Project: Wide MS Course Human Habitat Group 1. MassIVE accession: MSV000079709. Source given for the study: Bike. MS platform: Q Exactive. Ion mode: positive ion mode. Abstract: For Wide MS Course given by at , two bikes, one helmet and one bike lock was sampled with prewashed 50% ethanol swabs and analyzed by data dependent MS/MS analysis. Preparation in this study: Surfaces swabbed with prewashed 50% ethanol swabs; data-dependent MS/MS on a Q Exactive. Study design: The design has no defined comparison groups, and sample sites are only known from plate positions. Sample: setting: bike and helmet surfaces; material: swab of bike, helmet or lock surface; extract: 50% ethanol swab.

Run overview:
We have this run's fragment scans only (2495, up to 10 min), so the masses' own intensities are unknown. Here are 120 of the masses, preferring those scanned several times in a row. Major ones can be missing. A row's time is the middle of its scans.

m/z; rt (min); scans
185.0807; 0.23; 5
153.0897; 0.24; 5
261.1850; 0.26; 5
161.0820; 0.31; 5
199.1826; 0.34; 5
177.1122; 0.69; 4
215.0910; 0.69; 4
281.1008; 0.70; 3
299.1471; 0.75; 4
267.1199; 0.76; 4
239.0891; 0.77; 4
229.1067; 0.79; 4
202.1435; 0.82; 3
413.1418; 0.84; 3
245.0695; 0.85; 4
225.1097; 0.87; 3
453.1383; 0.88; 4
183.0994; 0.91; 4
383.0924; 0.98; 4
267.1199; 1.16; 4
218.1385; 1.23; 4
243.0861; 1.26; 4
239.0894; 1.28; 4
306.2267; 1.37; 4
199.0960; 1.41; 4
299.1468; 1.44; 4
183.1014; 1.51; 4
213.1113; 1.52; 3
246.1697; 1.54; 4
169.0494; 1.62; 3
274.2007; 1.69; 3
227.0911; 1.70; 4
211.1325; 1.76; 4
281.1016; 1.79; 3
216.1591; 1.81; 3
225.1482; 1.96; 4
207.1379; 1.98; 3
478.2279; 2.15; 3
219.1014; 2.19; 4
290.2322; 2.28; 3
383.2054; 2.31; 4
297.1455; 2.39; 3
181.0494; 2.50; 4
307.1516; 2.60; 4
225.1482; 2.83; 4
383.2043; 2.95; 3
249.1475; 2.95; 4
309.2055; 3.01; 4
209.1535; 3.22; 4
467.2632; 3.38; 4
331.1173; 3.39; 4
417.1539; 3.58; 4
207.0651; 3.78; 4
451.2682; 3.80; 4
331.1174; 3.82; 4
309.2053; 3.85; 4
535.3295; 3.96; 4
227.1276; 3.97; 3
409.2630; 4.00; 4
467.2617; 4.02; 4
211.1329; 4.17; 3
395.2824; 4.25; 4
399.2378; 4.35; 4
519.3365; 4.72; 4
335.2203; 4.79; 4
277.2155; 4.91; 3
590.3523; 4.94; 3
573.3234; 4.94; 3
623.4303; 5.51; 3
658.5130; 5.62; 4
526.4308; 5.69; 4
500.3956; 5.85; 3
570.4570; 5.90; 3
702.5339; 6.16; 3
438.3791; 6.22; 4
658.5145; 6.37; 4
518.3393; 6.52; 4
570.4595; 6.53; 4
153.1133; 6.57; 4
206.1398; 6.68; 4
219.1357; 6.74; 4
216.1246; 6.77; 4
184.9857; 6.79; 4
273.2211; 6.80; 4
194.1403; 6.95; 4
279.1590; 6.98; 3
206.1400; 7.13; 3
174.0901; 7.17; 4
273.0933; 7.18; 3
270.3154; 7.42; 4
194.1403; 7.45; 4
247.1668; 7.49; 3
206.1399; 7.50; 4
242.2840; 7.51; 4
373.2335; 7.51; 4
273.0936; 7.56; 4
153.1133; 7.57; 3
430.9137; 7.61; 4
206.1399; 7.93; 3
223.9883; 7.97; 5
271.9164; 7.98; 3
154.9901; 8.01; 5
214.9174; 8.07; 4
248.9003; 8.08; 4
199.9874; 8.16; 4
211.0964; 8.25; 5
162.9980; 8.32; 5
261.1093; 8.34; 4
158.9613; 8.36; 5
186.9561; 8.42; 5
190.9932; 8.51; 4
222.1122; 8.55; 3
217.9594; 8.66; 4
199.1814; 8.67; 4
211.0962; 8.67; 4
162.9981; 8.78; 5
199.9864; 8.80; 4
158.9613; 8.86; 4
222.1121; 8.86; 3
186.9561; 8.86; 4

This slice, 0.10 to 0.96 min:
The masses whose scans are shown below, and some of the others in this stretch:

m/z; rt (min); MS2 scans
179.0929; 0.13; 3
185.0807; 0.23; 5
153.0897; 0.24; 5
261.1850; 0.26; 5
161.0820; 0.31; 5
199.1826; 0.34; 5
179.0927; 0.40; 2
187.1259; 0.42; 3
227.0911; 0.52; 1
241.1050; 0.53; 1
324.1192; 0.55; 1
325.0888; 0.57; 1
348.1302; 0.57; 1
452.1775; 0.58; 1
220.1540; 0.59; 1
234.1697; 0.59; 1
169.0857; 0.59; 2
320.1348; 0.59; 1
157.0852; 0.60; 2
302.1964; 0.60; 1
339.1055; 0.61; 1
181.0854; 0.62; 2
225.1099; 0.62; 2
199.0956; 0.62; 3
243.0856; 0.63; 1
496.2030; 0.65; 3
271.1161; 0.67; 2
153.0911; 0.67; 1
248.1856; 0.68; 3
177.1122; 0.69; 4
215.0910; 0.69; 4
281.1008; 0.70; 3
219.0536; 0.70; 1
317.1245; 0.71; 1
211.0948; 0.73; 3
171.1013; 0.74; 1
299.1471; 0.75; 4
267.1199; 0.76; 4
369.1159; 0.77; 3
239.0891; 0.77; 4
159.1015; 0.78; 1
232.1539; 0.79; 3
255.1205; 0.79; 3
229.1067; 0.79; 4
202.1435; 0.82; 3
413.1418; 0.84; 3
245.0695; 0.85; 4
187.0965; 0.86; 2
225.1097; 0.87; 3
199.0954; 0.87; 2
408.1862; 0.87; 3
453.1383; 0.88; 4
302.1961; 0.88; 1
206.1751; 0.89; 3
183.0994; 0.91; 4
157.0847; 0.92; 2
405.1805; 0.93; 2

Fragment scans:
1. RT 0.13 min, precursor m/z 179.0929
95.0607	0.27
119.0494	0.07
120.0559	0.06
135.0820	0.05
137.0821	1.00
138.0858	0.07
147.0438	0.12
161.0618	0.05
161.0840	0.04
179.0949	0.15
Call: Best ion formula, uncertain: C8H11N4O+. A better scan would help confirm this.
Peak formulas, by exact mass: 137.0821 = C6H9N4+ | 120.0559 = C6H6N3+ | 95.0607 = C5H7N2+

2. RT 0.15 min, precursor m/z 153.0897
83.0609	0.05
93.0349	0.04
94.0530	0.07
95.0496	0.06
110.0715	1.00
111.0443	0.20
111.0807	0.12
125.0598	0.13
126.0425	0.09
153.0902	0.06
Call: C9H13O2+; most likely C9H12O2 as [M+H]+. No structure assigned.

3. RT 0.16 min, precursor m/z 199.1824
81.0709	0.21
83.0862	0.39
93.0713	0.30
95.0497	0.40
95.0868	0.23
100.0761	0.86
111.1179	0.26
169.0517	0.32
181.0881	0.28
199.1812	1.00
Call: Low-mass fragments fit 100.0761 C5H10NO+. Formula: undetermined. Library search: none.

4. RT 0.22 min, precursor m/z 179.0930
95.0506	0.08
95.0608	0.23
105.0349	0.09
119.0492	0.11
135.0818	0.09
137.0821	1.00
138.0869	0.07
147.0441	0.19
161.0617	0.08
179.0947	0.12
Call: Best ion formula, uncertain: C8H11N4O+. A better scan would help confirm this.
Peak formulas, by exact mass: 179.0947 = C8H11N4O+ precursor | 137.0821 = C6H9N4+ | 95.0608 = C5H7N2+

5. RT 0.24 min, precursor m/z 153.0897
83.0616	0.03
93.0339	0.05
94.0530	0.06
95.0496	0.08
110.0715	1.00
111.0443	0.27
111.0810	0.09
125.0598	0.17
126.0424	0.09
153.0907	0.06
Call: C9H13O2+; most likely C9H12O2 as [M+H]+. No structure assigned.

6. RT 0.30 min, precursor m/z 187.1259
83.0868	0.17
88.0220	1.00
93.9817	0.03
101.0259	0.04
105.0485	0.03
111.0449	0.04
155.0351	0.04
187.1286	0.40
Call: Likely 3-cyclohexyl-1,1-dimethylthiourea, CN(C)C(=S)NC1CCCCC1 (C9H18N2S, [M+H]+).
Ranked candidates for C9H18N2S [M+H]+: 3-cyclohexyl-1,1-dimethylthiourea, CN(C)C(=S)NC1CCCCC1, p=0.74 | something else, p=0.26
Peak formulas, by exact mass: 88.0220 = C3H6NS+

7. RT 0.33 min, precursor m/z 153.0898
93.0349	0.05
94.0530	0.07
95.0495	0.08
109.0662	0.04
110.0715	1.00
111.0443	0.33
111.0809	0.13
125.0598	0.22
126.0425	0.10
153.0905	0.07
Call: C9H13O2+; most likely C9H12O2 as [M+H]+. No structure assigned.

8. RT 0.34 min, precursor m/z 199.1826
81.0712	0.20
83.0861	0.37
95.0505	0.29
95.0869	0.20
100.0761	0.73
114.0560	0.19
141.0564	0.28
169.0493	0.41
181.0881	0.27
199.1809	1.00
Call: Low-mass fragments fit 100.0761 C5H10NO+, 83.0861 C6H11+. Formula: undetermined. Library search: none.

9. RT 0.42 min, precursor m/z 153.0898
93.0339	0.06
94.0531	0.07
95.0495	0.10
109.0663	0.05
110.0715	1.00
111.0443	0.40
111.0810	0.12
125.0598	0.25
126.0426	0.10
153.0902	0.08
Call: C9H13O2+; most likely C9H12O2 as [M+H]+. No structure assigned.

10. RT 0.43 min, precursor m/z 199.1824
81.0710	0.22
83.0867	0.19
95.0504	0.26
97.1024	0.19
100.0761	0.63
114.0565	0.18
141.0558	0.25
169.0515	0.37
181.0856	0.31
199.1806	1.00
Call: Low-mass fragments fit 100.0761 C5H10NO+. Formula: undetermined. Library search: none.

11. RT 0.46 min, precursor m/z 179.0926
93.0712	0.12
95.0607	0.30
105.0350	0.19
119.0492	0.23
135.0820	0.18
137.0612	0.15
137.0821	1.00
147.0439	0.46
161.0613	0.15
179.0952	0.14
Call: The ion is C8H11N4O+. This ion alone may not settle the call.

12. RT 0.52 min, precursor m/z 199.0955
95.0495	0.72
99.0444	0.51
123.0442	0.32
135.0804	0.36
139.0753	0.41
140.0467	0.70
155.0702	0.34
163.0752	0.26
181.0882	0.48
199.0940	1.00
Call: Mass differences fit 2 H2O to 163.0752, C2H4O2 to 139.0753. Low-mass fragments fit 155.0702 C8H11O3+, 123.0442 C7H7O2+, 99.0444 C5H7O2+, 95.0495 C6H7O+. Formula: undetermined. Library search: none.

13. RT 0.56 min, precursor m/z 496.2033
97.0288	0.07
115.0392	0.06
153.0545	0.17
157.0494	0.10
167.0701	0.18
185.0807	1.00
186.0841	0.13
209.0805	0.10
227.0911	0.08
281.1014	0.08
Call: [M+NH4]+ of C20H30O13; probably COc1cc(OC2OC(COC3OCC(O)C(O)C3O)C(O)C(O)C2O)cc(OC)c1OC or a near isomer.
Peak formulas, by exact mass: 227.0911 = C11H15O5+ | 209.0805 = C11H13O4+ | 185.0807 = C9H13O4+ | 167.0701 = C9H11O3+ | 157.0494 = C7H9O4+ | 153.0545 = C8H9O3+ | 115.0392 = C5H7O3+ | 97.0288 = C5H5O2+

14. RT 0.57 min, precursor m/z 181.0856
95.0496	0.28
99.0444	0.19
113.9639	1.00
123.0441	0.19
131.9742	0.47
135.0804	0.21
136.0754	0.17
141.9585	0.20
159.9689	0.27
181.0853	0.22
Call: Best ion formula, uncertain: C10H13O3+. Some main peaks are unassigned, so the spectrum may be mixed.

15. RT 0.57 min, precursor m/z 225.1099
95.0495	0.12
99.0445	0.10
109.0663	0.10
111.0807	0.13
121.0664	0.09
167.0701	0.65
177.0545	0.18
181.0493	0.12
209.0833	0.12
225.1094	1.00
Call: Best ion formula, uncertain: C10H18NaO4+.

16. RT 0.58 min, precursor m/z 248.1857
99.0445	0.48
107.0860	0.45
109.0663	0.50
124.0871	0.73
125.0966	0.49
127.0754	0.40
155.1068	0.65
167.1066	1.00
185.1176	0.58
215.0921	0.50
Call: C12H26NO4+; most likely C12H22O4 as [M+NH4]+. No structure assigned.

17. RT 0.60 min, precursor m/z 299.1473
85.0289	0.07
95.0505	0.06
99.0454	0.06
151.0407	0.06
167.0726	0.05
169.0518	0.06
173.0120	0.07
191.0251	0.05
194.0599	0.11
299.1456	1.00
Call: Low-mass fragments fit 85.0289 C4H5O2+. Formula: undetermined. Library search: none.

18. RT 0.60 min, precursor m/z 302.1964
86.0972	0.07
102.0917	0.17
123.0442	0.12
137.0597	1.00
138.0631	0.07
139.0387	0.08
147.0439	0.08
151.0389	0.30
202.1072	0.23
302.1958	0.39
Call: [M+H]+ of C15H27NO5; best candidate, uncertain: CC1(C)CC(OC(=O)CCC(=O)O)CC(C)(C)N1CCO. A better scan would help confirm this.
Ranked candidates for C15H27NO5 [M+H]+: CC1(C)CC(OC(=O)CCC(=O)O)CC(C)(C)N1CCO, p=0.59 | something else, p=0.41
Peak formulas, by exact mass: 302.1958 = C15H28NO5+ precursor | 202.1072 = C9H16NO4+ | 151.0389 = C8H7O3+ | 147.0439 = C9H7O2+ | 139.0387 = C7H7O3+ | 137.0597 = C8H9O2+ | 123.0442 = C7H7O2+ | 102.0917 = C5H12NO+ | 86.0972 = C5H12N+

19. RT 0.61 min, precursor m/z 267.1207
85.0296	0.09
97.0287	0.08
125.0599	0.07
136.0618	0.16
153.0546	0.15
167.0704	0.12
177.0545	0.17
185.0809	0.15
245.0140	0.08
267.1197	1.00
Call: Low-mass fragments fit 153.0546 C8H9O3+, 136.0618 C5H6N5+, 125.0599 C7H9O2+, 97.0287 C5H5O2+. Possible markers: 136.0618 (protonated adenine). Formula: undetermined. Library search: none.

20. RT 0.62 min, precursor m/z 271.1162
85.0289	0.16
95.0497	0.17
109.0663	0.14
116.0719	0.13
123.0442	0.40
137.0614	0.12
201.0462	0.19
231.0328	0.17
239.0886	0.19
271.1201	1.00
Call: Low-mass fragments fit 123.0442 C7H7O2+, 95.0497 C6H7O+, 85.0289 C4H5O2+. Formula: undetermined. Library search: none.

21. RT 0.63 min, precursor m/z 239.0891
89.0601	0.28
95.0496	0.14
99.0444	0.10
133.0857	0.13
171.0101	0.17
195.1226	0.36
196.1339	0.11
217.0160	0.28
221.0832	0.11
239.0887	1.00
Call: The ion is C10H16NaO5+. A better scan would help confirm this.

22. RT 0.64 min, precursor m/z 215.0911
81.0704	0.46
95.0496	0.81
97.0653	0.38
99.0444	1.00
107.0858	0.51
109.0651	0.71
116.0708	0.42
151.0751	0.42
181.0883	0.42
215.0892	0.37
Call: Best ion formula, uncertain: C10H15O5+.
Peak formulas, by exact mass: 215.0892 = C10H15O5+ precursor | 151.0751 = C9H11O2+ | 109.0651 = C7H9O+ | 107.0858 = C8H11+ | 99.0444 = C5H7O2+ | 97.0653 = C6H9O+ | 95.0496 = C6H7O+ | 81.0704 = C6H9+

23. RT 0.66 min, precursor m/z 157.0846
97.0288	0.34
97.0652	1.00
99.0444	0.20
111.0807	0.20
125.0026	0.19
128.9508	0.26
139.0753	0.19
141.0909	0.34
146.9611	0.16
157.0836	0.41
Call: Mass differences fit H2O to 139.0753. Low-mass fragments fit 141.0909 C8H13O2+, 111.0807 C7H11O+, 99.0444 C5H7O2+, 97.0652 C6H9O+, 97.0288 C5H5O2+. Formula: undetermined. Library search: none.

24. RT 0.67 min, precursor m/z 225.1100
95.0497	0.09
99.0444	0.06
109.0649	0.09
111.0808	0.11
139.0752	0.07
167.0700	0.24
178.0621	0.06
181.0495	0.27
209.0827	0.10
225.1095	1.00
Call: C10H18NaO4+; most likely C10H18O4 as [M+Na]+. No structure assigned.

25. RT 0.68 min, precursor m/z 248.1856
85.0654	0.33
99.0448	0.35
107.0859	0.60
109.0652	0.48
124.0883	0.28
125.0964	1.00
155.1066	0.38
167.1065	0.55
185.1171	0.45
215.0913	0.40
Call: C12H26NO4+; most likely C12H22O4 as [M+NH4]+. No structure assigned.
Peak formulas, by exact mass: 185.1171 = C10H17O3+ | 167.1065 = C10H15O2+ | 155.1066 = C9H15O2+ | 109.0652 = C7H9O+ | 107.0859 = C8H11+ | 99.0448 = C5H7O2+ | 85.0654 = C5H9O+

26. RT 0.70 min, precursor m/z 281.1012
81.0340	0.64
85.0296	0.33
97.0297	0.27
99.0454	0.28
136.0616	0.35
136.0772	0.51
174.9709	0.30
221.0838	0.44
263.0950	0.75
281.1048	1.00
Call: Low-mass fragments fit 136.0616 C5H6N5+, 81.0340 C5H5O+. Possible markers: 136.0616 (protonated adenine). Formula: undetermined. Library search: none.

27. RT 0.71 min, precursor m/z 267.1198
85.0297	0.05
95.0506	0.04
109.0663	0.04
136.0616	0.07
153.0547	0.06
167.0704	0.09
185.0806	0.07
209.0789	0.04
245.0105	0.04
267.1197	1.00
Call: Best ion formula, uncertain: C12H20NaO5+. A better scan would help confirm this.

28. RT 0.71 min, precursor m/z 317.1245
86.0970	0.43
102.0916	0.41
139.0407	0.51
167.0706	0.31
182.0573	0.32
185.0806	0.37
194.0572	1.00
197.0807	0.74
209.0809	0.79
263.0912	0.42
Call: Low-mass fragments fit 167.0706 C9H11O3+, 102.0916 C5H12NO+, 86.0970 C5H12N+. Possible markers: 86.0970 (leucine or isoleucine immonium). Ranked ion formulas (unconfirmed): C15H17N4O4+, score 0.11. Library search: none.

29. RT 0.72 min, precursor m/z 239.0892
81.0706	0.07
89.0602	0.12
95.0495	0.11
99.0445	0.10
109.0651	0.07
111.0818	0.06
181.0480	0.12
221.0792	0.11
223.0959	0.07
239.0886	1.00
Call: C10H16NaO5+; most likely C10H16O5 as [M+Na]+. No structure assigned.

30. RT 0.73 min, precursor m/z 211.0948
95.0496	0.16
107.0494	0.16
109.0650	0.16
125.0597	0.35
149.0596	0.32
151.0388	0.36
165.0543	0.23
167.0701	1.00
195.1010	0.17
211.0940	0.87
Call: Best ion formula, uncertain: C9H16NaO4+. This spectrum alone may not be enough to confirm it.

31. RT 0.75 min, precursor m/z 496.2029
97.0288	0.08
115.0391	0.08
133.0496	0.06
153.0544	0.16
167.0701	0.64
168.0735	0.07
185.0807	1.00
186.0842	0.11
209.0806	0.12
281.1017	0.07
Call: [M+NH4]+ of C20H30O13; probably COc1cc(OC2OC(COC3OCC(O)C(O)C3O)C(O)C(O)C2O)cc(OC)c1OC or a near isomer. Likely class: Organooxygen compounds.
Peak formulas, by exact mass: 209.0806 = C11H13O4+ | 185.0807 = C9H13O4+ | 167.0701 = C9H11O3+ | 153.0544 = C8H9O3+ | 133.0496 = C5H9O4+ | 115.0391 = C5H7O3+ | 97.0288 = C5H5O2+

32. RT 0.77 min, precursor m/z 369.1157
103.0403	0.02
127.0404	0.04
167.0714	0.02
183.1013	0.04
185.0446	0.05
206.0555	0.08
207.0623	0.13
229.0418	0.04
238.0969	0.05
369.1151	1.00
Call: C15H22NaO9+; most likely C15H22O9 as [M+Na]+. No structure assigned.
Peak formulas, by exact mass: 369.1151 = C15H22NaO9+ precursor | 207.0623 = C9H12NaO4+ | 206.0555 = C9H11NaO4+• | 185.0446 = C8H9O5+ | 183.1013 = C10H15O3+

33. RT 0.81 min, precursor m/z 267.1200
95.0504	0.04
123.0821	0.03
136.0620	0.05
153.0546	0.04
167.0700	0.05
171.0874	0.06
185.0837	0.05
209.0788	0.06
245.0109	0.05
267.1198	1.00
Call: Best ion formula, uncertain: C12H20NaO5+. A better scan would help confirm this.

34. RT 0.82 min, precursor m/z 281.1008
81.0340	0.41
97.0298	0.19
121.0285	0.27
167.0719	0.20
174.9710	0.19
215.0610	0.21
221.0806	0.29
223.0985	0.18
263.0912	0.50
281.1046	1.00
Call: Mass differences fit H2O to 263.0912, C2H4O2 to 221.0806. Low-mass fragments fit 81.0340 C5H5O+. Ranked ion formulas (unconfirmed): C14H17O6+, score 0.38. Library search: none.

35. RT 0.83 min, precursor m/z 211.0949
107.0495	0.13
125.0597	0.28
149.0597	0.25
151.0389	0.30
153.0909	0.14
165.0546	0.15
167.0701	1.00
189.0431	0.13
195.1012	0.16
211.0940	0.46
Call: Low-mass fragments fit 125.0597 C7H9O2+, 107.0495 C7H7O+. Formula: undetermined. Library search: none.

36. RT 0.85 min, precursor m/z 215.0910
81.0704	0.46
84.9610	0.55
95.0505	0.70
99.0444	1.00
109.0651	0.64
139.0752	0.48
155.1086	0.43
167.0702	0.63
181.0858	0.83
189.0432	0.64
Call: Best ion formula, uncertain: C10H15O5+.

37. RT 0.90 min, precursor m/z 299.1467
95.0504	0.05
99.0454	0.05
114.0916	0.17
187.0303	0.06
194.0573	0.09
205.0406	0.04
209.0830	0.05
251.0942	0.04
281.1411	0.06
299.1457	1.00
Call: Low-mass fragments fit 114.0916 C6H12NO+. Formula: undetermined. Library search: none.

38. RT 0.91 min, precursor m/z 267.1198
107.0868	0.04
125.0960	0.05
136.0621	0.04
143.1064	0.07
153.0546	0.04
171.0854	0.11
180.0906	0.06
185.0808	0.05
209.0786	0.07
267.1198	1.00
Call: Best ion formula, uncertain: C12H20NaO5+. A better scan would help confirm this.

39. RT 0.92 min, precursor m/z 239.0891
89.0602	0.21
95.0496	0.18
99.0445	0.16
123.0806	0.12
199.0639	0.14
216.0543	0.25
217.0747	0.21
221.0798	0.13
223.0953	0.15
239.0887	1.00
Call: Mass differences fit H2O to 221.0798. Low-mass fragments fit 99.0445 C5H7O2+, 95.0496 C6H7O+, 89.0602 C4H9O2+. Possible markers: 89.0602 (polyethylene glycol unit). Formula: undetermined. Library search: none.

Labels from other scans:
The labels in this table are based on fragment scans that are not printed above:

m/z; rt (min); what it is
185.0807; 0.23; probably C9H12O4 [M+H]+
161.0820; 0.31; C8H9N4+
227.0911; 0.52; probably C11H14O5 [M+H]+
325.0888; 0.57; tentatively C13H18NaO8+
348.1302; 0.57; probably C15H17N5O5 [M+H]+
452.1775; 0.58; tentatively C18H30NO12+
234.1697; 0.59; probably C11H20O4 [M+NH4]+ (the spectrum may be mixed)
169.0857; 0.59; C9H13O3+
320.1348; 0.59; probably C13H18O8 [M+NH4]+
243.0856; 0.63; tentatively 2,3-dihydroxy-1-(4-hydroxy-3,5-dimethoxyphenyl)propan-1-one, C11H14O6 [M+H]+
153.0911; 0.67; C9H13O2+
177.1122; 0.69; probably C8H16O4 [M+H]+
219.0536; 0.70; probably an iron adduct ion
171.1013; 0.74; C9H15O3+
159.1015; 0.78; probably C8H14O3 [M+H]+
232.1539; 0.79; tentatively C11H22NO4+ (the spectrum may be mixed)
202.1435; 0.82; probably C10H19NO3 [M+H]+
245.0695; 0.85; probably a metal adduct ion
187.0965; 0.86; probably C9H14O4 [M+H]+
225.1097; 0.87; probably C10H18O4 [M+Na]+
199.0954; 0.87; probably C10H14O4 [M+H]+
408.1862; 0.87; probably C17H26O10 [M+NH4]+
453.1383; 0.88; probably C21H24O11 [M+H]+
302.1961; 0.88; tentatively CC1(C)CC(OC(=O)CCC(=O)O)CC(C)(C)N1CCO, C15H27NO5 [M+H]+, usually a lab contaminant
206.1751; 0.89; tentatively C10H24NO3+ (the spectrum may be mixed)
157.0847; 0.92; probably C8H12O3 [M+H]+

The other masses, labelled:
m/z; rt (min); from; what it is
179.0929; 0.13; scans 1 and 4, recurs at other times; tentatively C8H11N4O+ (perhaps background, or a peak's tail)
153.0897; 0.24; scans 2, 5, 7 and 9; probably C9H12O2 [M+H]+
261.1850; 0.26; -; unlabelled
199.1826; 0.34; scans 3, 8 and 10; unlabelled
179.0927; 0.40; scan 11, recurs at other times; probably C8H11N4O+ (perhaps background, or a peak's tail)
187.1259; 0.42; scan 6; likely 3-cyclohexyl-1,1-dimethylthiourea, C9H18N2S [M+H]+
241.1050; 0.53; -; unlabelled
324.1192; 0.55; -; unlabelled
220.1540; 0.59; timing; probably [M+NH4]+ of the molecule that gives 225.1099 (C10H18O4)
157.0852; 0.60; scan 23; unlabelled
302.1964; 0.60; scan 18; tentatively CC1(C)CC(OC(=O)CCC(=O)O)CC(C)(C)N1CCO, C15H27NO5 [M+H]+, usually a lab contaminant
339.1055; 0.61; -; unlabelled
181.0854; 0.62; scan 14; tentatively C10H13O3+ (the spectrum may be mixed)
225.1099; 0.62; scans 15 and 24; probably C10H18O4 [M+Na]+
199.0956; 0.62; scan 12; unlabelled
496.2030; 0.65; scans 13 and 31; likely COc1cc(OC2OC(COC3OCC(O)C(O)C3O)C(O)C(O)C2O)cc(OC)c1OC or an isomer, C20H30O13 [M+NH4]+
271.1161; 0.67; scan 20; unlabelled
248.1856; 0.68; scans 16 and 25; probably C12H22O4 [M+NH4]+
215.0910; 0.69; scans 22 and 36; tentatively C10H15O5+
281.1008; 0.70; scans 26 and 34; unlabelled
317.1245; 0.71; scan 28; unlabelled
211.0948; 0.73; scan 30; tentatively C9H16NaO4+
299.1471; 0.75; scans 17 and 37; unlabelled
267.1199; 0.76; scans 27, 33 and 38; tentatively C12H20NaO5+
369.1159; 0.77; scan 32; probably C15H22O9 [M+Na]+
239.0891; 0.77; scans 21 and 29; probably C10H16O5 [M+Na]+
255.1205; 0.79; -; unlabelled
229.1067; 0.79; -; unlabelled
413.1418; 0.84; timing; probably [M+Na]+ of the molecule that gives 408.1862 (C17H26O10)
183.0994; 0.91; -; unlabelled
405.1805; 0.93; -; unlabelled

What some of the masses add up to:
- At 0.62 min, 2 masses probably come from one molecule, C10H18O4: 225.1099 [M+Na]+ and 220.1540 [M+NH4]+.
- At 0.87 min, 2 masses probably come from one molecule, C17H26O10: 408.1862 [M+NH4]+ and 413.1418 [M+Na]+.